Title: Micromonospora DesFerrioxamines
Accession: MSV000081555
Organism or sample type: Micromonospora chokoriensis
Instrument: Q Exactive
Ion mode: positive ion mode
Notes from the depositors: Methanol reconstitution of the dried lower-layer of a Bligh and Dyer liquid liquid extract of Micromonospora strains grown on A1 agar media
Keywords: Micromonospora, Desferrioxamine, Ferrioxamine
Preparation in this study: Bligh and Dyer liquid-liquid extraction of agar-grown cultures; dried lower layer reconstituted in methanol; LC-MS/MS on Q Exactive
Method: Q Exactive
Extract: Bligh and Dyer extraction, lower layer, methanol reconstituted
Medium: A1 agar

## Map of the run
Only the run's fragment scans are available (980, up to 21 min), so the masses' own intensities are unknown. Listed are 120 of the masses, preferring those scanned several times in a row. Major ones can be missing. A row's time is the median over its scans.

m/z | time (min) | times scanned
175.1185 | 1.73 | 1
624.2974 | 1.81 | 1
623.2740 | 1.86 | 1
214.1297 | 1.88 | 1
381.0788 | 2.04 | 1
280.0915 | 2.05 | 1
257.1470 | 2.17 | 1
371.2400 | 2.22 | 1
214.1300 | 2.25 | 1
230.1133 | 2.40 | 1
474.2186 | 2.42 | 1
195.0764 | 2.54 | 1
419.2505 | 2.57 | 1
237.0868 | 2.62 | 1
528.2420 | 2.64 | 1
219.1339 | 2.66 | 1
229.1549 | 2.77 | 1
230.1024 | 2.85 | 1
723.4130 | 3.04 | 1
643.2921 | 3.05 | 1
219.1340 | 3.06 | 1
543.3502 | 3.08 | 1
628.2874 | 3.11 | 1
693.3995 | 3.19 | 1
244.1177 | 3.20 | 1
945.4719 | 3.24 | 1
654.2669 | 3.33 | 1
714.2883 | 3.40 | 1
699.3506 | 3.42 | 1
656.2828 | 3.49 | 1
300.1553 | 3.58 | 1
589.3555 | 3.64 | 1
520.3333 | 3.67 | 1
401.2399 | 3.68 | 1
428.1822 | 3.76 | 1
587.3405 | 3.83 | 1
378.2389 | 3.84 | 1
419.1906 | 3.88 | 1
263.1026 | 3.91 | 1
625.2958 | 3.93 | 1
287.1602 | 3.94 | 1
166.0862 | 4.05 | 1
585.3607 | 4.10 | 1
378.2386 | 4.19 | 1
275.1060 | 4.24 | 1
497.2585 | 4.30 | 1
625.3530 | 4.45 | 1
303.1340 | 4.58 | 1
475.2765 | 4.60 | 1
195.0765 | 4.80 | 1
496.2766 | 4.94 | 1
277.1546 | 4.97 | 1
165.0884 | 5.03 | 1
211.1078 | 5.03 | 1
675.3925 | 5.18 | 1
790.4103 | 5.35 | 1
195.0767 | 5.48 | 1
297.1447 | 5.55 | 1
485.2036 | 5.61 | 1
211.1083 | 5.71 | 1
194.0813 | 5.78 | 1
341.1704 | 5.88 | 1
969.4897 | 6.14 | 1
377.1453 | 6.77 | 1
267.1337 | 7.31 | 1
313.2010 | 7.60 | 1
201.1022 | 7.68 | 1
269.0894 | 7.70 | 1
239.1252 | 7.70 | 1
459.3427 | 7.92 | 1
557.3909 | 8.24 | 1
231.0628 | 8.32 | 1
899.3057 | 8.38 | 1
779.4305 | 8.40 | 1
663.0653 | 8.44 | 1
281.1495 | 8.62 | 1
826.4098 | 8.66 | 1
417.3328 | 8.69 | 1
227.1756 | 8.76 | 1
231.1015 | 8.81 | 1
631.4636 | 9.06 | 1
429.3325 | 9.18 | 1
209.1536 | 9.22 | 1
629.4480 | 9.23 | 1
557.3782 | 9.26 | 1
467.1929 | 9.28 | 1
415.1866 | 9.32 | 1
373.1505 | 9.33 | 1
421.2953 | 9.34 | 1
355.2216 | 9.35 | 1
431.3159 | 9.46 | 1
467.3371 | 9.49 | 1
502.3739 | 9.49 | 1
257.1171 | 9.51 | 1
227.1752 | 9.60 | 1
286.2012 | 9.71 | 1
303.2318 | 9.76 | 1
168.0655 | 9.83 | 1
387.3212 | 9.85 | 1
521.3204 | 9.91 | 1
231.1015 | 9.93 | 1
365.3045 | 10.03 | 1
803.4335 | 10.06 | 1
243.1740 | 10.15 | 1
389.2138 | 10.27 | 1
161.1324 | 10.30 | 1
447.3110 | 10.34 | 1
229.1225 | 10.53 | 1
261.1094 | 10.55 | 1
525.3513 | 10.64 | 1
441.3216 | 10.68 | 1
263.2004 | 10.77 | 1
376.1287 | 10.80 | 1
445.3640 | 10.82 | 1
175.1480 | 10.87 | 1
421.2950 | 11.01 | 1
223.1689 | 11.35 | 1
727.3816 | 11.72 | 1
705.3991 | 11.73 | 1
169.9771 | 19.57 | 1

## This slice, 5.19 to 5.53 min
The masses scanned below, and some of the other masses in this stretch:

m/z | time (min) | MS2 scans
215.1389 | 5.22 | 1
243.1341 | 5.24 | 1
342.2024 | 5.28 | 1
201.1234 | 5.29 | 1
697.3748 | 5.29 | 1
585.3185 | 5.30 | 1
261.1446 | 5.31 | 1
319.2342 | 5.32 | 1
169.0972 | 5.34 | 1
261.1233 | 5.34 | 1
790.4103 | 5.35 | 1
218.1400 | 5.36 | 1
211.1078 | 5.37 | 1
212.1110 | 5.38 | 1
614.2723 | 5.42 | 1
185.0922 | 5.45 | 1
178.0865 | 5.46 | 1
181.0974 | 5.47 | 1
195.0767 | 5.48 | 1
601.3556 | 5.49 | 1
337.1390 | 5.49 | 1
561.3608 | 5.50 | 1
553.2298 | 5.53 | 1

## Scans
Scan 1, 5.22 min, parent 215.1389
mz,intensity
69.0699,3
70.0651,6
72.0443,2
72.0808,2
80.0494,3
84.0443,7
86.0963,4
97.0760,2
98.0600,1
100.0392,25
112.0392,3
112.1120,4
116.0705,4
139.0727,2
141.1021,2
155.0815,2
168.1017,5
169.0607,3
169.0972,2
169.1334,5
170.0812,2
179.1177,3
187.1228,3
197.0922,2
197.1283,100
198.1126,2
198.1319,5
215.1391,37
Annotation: C10H19N2O3+; most likely C10H18N2O3 as [M+H]+. No structure assigned.
Peak assignments: 70.0651 = C4H8N+ (C6H11NO3 lost) | 84.0443 = C4H6NO+ (C6H13NO2 lost) | 100.0392 = C4H6NO2+ (C6H13NO lost) | 112.1120 = C7H14N+ (C3H5NO3 lost) | 116.0705 = C5H10NO2+ (C5H9NO lost) | 168.1017 = C9H14NO2+ (CH5NO lost) | 169.1334 = C9H17N2O+ (CH2O2 lost) | 197.1283 = C10H17N2O2+ (H2O lost) | 215.1391 = C10H19N2O3+ precursor

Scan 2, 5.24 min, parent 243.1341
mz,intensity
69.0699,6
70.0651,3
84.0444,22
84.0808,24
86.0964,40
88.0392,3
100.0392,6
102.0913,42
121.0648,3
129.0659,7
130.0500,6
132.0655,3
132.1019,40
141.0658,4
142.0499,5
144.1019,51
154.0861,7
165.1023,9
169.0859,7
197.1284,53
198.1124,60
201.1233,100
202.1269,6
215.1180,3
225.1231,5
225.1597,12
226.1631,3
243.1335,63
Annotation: Composition C11H19N2O4+; not identified further.
Peak assignments: 69.0699 = C5H9+ (C6H10N2O4 lost) | 84.0444 = C4H6NO+ (C7H13NO3 lost) | 84.0808 = C5H10N+ (C6H9NO4 lost) | 86.0964 = C5H12N+ (C6H7NO4 lost) | 100.0392 = C4H6NO2+ (C7H13NO2 lost) | 102.0913 = C5H12NO+ (C6H7NO3 lost) | 129.0659 = C5H9N2O2+ (C6H10O2 lost) | 130.0500 = C5H8NO3+ (C6H11NO lost) | 132.1019 = C6H14NO2+ (C5H5NO2 lost) | 142.0499 = C6H8NO3+ (C5H11NO lost) | 144.1019 = C7H14NO2+ (C4H5NO2 lost) | 154.0861 = C8H12NO2+ (C3H7NO2 lost) | 165.1023 = C9H13N2O+ (C2H6O3 lost) | 169.0859 = C9H13O3+ (C2H6N2O lost) | 197.1284 = C10H17N2O2+ (CH2O2 lost) | 198.1124 = C10H16NO3+ (CH3NO lost) | 201.1233 = C9H17N2O3+ (C2H2O lost) | 225.1231 = C11H17N2O3+ (H2O lost) | 243.1335 = C11H19N2O4+ precursor

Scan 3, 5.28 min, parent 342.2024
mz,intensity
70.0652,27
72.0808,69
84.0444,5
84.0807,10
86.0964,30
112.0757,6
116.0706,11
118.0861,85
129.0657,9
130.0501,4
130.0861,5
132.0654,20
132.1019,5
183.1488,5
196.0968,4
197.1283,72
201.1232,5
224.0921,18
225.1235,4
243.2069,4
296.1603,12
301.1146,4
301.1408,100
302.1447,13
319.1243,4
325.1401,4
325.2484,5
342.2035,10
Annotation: Best ion formula, uncertain: C16H28N3O5+. The call may need more than this one scan.
Peak assignments: 70.0652 = C4H8N+ | 72.0808 = C4H10N+ | 84.0444 = C4H6NO+ | 84.0807 = C5H10N+ | 86.0964 = C5H12N+ | 112.0757 = C6H10NO+ | 116.0706 = C5H10NO2+ | 118.0861 = C5H12NO2+ | 129.0657 = C5H9N2O2+ | 130.0501 = C5H8NO3+ | 130.0861 = C6H12NO2+ | 132.0654 = C5H10NO3+ | 132.1019 = C6H14NO2+ | 183.1488 = C10H19N2O+ (C6H9NO4 lost) | 196.0968 = C10H14NO3+ (C6H14N2O2 lost) | 197.1283 = C10H17N2O2+ (C6H11NO3 lost) | 201.1232 = C9H17N2O3+ (C7H11NO2 lost) | 224.0921 = C11H14NO4+ (C5H14N2O lost) | 225.1235 = C11H17N2O3+ (C5H11NO2 lost) | 243.2069 = C13H27N2O2+ (C3HNO3 lost) | 296.1603 = C14H22N3O4+ (C2H6O lost) | 342.2035 = C16H28N3O5+ precursor

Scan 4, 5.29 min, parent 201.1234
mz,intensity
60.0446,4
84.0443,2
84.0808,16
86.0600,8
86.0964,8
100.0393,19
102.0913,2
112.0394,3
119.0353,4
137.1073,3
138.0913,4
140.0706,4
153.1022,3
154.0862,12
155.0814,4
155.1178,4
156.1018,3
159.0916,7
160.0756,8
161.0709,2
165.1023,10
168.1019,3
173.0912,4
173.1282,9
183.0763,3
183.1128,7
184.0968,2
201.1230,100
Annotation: Composition C9H17N2O3+; not identified further.
Peak assignments: 60.0446 = C2H6NO+ (C7H11NO2 lost) | 84.0443 = C4H6NO+ (C5H11NO2 lost) | 84.0808 = C5H10N+ (C4H7NO3 lost) | 86.0600 = C4H8NO+ (C5H9NO2 lost) | 86.0964 = C5H12N+ (C4H5NO3 lost) | 100.0393 = C4H6NO2+ (C5H11NO lost) | 102.0913 = C5H12NO+ (C4H5NO2 lost) | 112.0394 = C5H6NO2+ (C4H11NO lost) | 137.1073 = C8H13N2+ (CH2O2 + H2O lost) | 138.0913 = C8H12NO+ (CH5NO2 lost) | 140.0706 = C7H10NO2+ (C2H7NO lost) | 153.1022 = C8H13N2O+ (CH4O2 lost) | 154.0862 = C8H12NO2+ (CH5NO lost) | 155.0814 = C7H11N2O2+ (C2H6O lost) | 155.1178 = C8H15N2O+ (CH2O2 lost) | 156.1018 = C8H14NO2+ (CH3NO lost) | 165.1023 = C9H13N2O+ (2 H2O lost) | 173.0912 = C7H13N2O3+ (C2H4 lost) | 173.1282 = C8H17N2O2+ (CO lost) | 183.1128 = C9H15N2O2+ (H2O lost) | 184.0968 = C9H14NO3+ (NH3 lost) | 201.1230 = C9H17N2O3+ precursor

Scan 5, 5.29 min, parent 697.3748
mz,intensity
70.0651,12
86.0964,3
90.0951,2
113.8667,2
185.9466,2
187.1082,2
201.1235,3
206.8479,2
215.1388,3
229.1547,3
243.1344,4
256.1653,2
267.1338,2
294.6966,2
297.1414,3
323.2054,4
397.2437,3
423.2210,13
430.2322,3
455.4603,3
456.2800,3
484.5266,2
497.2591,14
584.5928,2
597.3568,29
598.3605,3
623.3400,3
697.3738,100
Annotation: Best ion formula, uncertain: C30H54N6NaO11+.
Peak assignments: 70.0651 = C4H8N+ | 86.0964 = C5H12N+ | 187.1082 = C8H15N2O3+ | 201.1235 = C9H17N2O3+ | 215.1388 = C10H19N2O3+ | 229.1547 = C11H21N2O3+ | 256.1653 = C12H22N3O3+ | 267.1338 = C13H19N2O4+ | 297.1414 = C12H22N2NaO5+ | 597.3568 = C26H50N6NaO8+ (C4H4O3 lost) | 623.3400 = C29H47N6O9+ | 697.3738 = C30H54N6NaO11+ precursor
Chance of each structure for C30H54N6O11 [M+Na]+: 21% Fulvivirgamide B3, CCC(=O)NCCCCCN(O)C(=O)CCC(=O)NCCCCCN(O)C(=O)CCC(=O)NCCCCCN(O)C(=O)CCC(=O)O | 4% CC(=O)NCCCCCN(O)C(=O)CCC(=O)NCCCCCCN(O)C(=O)CCC(=O)NCCCCCN(O)C(=O)CCC(=O)O (in silico) | 75% not listed

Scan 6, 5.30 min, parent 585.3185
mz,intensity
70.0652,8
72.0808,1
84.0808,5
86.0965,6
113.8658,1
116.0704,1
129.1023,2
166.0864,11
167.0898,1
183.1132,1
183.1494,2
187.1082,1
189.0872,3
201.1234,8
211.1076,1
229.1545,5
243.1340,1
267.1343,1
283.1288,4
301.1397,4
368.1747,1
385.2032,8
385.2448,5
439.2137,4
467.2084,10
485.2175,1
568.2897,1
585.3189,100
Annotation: Best ion formula, uncertain: C33H41N6O4+.
Peak assignments: 70.0652 = C4H8N+ | 72.0808 = C4H10N+ | 84.0808 = C5H10N+ | 86.0965 = C5H12N+ | 116.0704 = C5H10NO2+ | 129.1023 = C6H13N2O+ | 166.0864 = C9H12NO2+ | 183.1132 = C9H15N2O2+ | 183.1494 = C10H19N2O+ | 187.1082 = C8H15N2O3+ | 189.0872 = C7H13N2O4+ | 201.1234 = C9H17N2O3+ | 211.1076 = C10H15N2O3+ | 229.1545 = C11H21N2O3+ | 243.1340 = C11H19N2O4+ | 301.1397 = C14H17N6O2+ | 368.1747 = C24H22N3O+ | 439.2137 = C27H27N4O2+ (C6H14N2O2 lost) | 467.2084 = C28H27N4O3+ (C5H14N2O lost) | 485.2175 = C28H29N4O4+ (C5H12N2 lost) | 585.3189 = C33H41N6O4+ precursor

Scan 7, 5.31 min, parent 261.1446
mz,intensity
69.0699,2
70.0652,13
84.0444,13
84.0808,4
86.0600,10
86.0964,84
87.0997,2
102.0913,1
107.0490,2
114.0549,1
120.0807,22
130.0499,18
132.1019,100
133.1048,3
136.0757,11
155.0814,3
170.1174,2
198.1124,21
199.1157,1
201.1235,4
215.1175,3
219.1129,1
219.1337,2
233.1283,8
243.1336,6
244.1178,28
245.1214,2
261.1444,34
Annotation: Tentative: gamma-Glutamylleucine (C11H20N2O5, [M+H]+), CC(C)CC(NC(=O)CCC(N)C(=O)O)C(=O)O, or a close isomer.
Peak assignments: 84.0444 = C4H6NO+ (C7H15NO4 lost) | 86.0600 = C4H8NO+ (C7H13NO4 lost) | 86.0964 = C5H12N+ (C6H9NO5 lost) | 130.0499 = C5H8NO3+ (C6H13NO2 lost) | 132.1019 = C6H14NO2+ (C5H7NO3 lost) | 170.1174 = C9H16NO2+ (C2H5NO3 lost) | 198.1124 = C10H16NO3+ (CH5NO2 lost) | 243.1336 = C11H19N2O4+ (H2O lost) | 244.1178 = C11H18NO5+ (NH3 lost) | 261.1444 = C11H21N2O5+ precursor

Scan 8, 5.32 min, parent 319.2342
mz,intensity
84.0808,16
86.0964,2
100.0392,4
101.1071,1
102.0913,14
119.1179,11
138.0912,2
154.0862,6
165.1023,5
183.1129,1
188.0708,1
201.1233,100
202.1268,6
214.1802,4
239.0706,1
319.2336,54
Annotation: C14H31N4O4+; most likely C14H30N4O4 as [M+H]+. No structure assigned.
Peak assignments: 84.0808 = C5H10N+ | 100.0392 = C4H6NO2+ | 102.0913 = C5H12NO+ | 119.1179 = C5H15N2O+ | 154.0862 = C8H12NO2+ | 165.1023 = C9H13N2O+ | 201.1233 = C9H17N2O3+ (C5H14N2O lost) | 319.2336 = C14H31N4O4+ precursor
Chance of each structure for C14H30N4O4 [M+H]+: 17% NCCCCCN(O)C(=O)CCC(=O)NCCCCCNO (in silico) | 4% NCCCCCN(O)C(=O)CCC(=O)N(O)CCCCCN (in silico) | 79% not listed

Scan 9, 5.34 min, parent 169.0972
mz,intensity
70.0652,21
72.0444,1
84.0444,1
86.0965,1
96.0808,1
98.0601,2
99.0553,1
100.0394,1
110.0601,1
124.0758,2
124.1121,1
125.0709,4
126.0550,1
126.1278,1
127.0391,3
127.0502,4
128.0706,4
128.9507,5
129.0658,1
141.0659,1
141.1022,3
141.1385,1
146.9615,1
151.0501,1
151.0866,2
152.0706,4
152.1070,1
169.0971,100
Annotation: C8H13N2O2+; most likely C8H12N2O2 as [M+H]+. No structure assigned.
Peak assignments: 70.0652 = C4H8N+ (C4H5NO2 lost) | 72.0444 = C3H6NO+ (C5H7NO lost) | 84.0444 = C4H6NO+ (C4H7NO lost) | 98.0601 = C5H8NO+ (C3H5NO lost) | 100.0394 = C4H6NO2+ (C4H7N lost) | 110.0601 = C6H8NO+ (C2H5NO lost) | 124.0758 = C7H10NO+ (CH3NO lost) | 125.0709 = C6H9N2O+ (C2H4O lost) | 127.0502 = C5H7N2O2+ (C3H6 lost) | 128.0706 = C6H10NO2+ (C2H3N lost) | 129.0658 = C5H9N2O2+ (C3H4 lost) | 141.0659 = C6H9N2O2+ (C2H4 lost) | 141.1022 = C7H13N2O+ (CO lost) | 151.0866 = C8H11N2O+ (H2O lost) | 152.0706 = C8H10NO2+ (NH3 lost) | 169.0971 = C8H13N2O2+ precursor
Chance of each structure for C8H12N2O2 [M+H]+: 20% Cyclo(-Ala-Pro), CC1N=C(O)C2CCCN2C1=O | 5% 3-methyl-6-prop-2-enylpiperazine-2,5-dione, C=CCC1NC(=O)C(C)NC1=O | 75% not listed

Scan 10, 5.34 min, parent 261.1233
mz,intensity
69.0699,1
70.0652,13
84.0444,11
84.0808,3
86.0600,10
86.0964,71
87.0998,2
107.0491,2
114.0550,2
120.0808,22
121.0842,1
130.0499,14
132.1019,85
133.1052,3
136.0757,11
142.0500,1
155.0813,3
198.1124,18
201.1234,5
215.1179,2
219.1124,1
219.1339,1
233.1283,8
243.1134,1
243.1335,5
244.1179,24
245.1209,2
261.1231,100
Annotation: Composition C14H17N2O3+; not identified further. Likely class: Carboxylic acids and derivatives.
Peak assignments: 70.0652 = C4H8N+ (C10H9NO3 lost) | 84.0444 = C4H6NO+ (C10H11NO2 lost) | 86.0600 = C4H8NO+ (C10H9NO2 lost) | 86.0964 = C5H12N+ (C9H5NO3 lost) | 120.0808 = C8H10N+ (C6H7NO3 lost) | 130.0499 = C5H8NO3+ (C9H9N lost) | 136.0757 = C8H10NO+ (C6H7NO2 lost) | 233.1283 = C13H17N2O2+ (CO lost) | 261.1231 = C14H17N2O3+ precursor

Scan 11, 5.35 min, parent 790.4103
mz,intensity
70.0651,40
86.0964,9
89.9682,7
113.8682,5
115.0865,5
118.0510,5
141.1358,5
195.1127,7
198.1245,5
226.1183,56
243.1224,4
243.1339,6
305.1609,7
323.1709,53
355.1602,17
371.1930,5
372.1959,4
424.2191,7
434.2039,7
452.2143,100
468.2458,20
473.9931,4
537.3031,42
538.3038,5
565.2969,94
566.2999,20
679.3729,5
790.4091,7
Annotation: Low-mass fragments fit 86.0964 C5H12N+, 70.0651 C4H8N+. No formula scored well. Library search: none.

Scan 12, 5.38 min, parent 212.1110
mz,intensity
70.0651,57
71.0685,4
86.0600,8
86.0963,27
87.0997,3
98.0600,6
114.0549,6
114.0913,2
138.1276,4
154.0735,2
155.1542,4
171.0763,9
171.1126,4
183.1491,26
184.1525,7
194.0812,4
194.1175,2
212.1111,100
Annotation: C10H15N2O3+; most likely C10H14N2O3 as [M+H]+. No structure assigned. The selected precursor is its M+1 isotope peak.

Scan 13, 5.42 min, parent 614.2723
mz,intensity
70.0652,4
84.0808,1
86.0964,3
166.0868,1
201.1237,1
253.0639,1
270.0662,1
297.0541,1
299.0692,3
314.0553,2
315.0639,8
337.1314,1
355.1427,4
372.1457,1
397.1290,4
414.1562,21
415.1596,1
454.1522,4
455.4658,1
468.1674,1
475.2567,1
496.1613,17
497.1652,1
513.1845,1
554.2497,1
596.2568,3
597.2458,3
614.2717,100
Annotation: Precursor loses NH3 to 597.2458. Low-mass fragments fit 86.0964 C5H12N+, 70.0652 C4H8N+. No formula scored well. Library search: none.

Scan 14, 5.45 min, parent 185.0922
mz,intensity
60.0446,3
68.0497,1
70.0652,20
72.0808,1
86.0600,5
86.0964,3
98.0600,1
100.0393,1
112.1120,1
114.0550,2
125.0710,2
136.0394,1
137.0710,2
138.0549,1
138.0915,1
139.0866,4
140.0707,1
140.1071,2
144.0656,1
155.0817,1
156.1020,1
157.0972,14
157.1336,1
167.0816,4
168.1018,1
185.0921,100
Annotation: Composition C8H13N2O3+; not identified further.
Peak assignments: 60.0446 = C2H6NO+ (C6H7NO2 lost) | 70.0652 = C4H8N+ (C4H5NO3 lost) | 86.0600 = C4H8NO+ (C4H5NO2 lost) | 86.0964 = C5H12N+ (C3HNO3 lost) | 98.0600 = C5H8NO+ (C3H5NO2 lost) | 114.0550 = C5H8NO2+ (C3H5NO lost) | 125.0710 = C6H9N2O+ (C2H4O2 lost) | 137.0710 = C7H9N2O+ (CH4O2 lost) | 139.0866 = C7H11N2O+ (CH2O2 lost) | 140.0707 = C7H10NO2+ (CH3NO lost) | 157.0972 = C7H13N2O2+ (CO lost) | 167.0816 = C8H11N2O2+ (H2O lost) | 185.0921 = C8H13N2O3+ precursor
Chance of each structure for C8H12N2O3 [M+H]+: 11% S,R,R-cyclo(Ala, OHPro), CC1N=C(O)C2CC(O)CN2C1=O | 4% O=C1NC(CO)C(=O)N2CCCC12 | 85% not listed

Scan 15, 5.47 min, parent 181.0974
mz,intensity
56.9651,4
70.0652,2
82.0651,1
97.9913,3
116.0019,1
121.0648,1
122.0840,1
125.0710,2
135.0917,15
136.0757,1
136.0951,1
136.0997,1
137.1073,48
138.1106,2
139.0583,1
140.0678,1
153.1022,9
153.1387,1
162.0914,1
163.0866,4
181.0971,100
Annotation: Composition C9H13N2O2+; not identified further.
Peak assignments: 70.0652 = C4H8N+ (C5H5NO2 lost) | 135.0917 = C8H11N2+ (CH2O2 lost) | 137.1073 = C8H13N2+ (CO2 lost) | 153.1022 = C8H13N2O+ (CO lost) | 163.0866 = C9H11N2O+ (H2O lost) | 181.0971 = C9H13N2O2+ precursor

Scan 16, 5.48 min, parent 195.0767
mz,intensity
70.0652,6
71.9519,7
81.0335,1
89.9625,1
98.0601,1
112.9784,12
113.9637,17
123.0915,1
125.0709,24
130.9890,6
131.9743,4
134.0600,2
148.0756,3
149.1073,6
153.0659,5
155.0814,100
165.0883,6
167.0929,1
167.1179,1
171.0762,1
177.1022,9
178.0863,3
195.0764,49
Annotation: Best ion formula, uncertain: C9H11N2O3+.
Peak assignments: 70.0652 = C4H8N+ (C5H3NO3 lost) | 125.0709 = C6H9N2O+ (C3H2O2 lost) | 153.0659 = C7H9N2O2+ (C2H2O lost) | 195.0764 = C9H11N2O3+ precursor

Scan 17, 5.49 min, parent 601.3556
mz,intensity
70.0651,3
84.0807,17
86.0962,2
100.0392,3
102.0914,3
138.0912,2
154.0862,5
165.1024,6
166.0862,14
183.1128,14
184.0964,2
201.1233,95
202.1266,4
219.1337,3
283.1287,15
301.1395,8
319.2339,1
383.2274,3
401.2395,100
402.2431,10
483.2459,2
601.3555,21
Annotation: deferrioxamine E, C27H48N6O9, [M+H]+, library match (level 2). SMILES O=C1CCC(O)=NCCCCCN(O)C(=O)CCC(O)=NCCCCCN(O)C(=O)CCC(O)=NCCCCCN1O.
Peak assignments: 84.0807 = C5H10N+ | 100.0392 = C4H6NO2+ | 102.0914 = C5H12NO+ | 138.0912 = C8H12NO+ | 154.0862 = C8H12NO2+ | 165.1024 = C9H13N2O+ | 166.0862 = C9H12NO2+ | 183.1128 = C9H15N2O2+ | 201.1233 = C9H17N2O3+ | 219.1337 = C9H19N2O4+ | 283.1287 = C13H19N2O5+ | 301.1395 = C13H21N2O6+ | 319.2339 = C14H31N4O4+ | 383.2274 = C17H35O9+ | 401.2395 = C18H33N4O6+ | 601.3555 = C27H49N6O9+ precursor

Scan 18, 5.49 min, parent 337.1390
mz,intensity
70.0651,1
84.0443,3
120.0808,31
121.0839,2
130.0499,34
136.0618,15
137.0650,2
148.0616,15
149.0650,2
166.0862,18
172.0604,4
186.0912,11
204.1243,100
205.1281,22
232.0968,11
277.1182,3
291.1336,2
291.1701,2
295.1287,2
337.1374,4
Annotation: C16H21N2O6+; most likely C16H20N2O6 as [M+H]+. No structure assigned.

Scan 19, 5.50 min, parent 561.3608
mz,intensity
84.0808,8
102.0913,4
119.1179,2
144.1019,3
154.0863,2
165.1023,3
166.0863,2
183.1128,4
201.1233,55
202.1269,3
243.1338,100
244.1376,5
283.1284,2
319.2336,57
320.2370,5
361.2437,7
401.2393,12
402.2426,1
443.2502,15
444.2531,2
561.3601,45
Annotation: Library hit: deferoxamine; C25H48N6O8; [M+H]+; C(=O)(CCC(=O)N(O)CCCCCNC(=O)CCC(=O)N(O)CCCCCN)NCCCCCN(O)C(C)=O.
Peak assignments: 84.0808 = C5H10N+ | 102.0913 = C5H12NO+ | 119.1179 = C5H15N2O+ (piece *N(O)CCCCCN) | 144.1019 = C7H14NO2+ (piece *CCCCCN(O)C(C)=O) | 154.0863 = C8H12NO2+ | 165.1023 = C9H13N2O+ | 166.0863 = C9H12NO2+ | 183.1128 = C9H15N2O2+ | 201.1233 = C9H17N2O3+ | 243.1338 = C11H19N2O4+ (piece *C(=O)CCC(=O)NCCCCCN(O)C(C)=O) | 283.1284 = C13H19N2O5+ | 319.2336 = C14H31N4O4+ (piece *N(O)CCCCCNC(=O)CCC(=O)N(O)CCCCCN) | 361.2437 = C16H33N4O5+ | 401.2393 = C18H33N4O6+ (C7H16N2O2 lost) | 443.2502 = C20H35N4O7+ (C5H14N2O lost) | 561.3601 = C25H49N6O8+ precursor

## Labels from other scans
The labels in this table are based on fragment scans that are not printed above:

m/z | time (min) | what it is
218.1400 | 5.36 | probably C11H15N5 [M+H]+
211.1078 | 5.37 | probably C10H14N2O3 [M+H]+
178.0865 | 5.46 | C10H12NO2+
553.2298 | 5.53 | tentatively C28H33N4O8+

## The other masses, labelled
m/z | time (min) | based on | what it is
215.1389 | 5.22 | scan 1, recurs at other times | probably C10H18N2O3 [M+H]+ (perhaps background, or a peak's tail)
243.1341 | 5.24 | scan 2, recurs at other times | C11H19N2O4+ (perhaps background, or a peak's tail)
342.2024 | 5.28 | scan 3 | tentatively C16H28N3O5+
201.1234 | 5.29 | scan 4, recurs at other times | C9H17N2O3+ (perhaps background, or a peak's tail)
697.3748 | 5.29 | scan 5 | tentatively C30H54N6NaO11+
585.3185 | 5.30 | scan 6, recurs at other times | tentatively C33H41N6O4+ (perhaps background, or a peak's tail)
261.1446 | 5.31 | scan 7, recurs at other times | tentatively gamma-Glutamylleucine or an isomer, C11H20N2O5 [M+H]+ (perhaps background, or a peak's tail)
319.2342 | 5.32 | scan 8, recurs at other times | probably C14H30N4O4 [M+H]+ (perhaps background, or a peak's tail)
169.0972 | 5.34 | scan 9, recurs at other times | probably C8H12N2O2 [M+H]+ (perhaps background, or a peak's tail)
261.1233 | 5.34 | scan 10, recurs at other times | C14H17N2O3+ (perhaps background, or a peak's tail)
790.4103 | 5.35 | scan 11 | unknown
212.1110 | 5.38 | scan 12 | perhaps an isotope peak of C10H15N2O3+
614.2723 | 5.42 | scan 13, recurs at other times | unknown (perhaps background, or a peak's tail)
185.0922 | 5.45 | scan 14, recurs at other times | C8H13N2O3+ (perhaps background, or a peak's tail)
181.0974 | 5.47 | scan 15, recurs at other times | C9H13N2O2+ (perhaps background, or a peak's tail)
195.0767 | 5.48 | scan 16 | tentatively C9H11N2O3+
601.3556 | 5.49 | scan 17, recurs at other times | putatively deferrioxamine E, C27H48N6O9 [M+H]+ (perhaps background, or a peak's tail)
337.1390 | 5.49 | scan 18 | probably C16H20N2O6 [M+H]+
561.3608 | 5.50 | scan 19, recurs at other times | putatively deferoxamine, C25H48N6O8 [M+H]+ (perhaps background, or a peak's tail)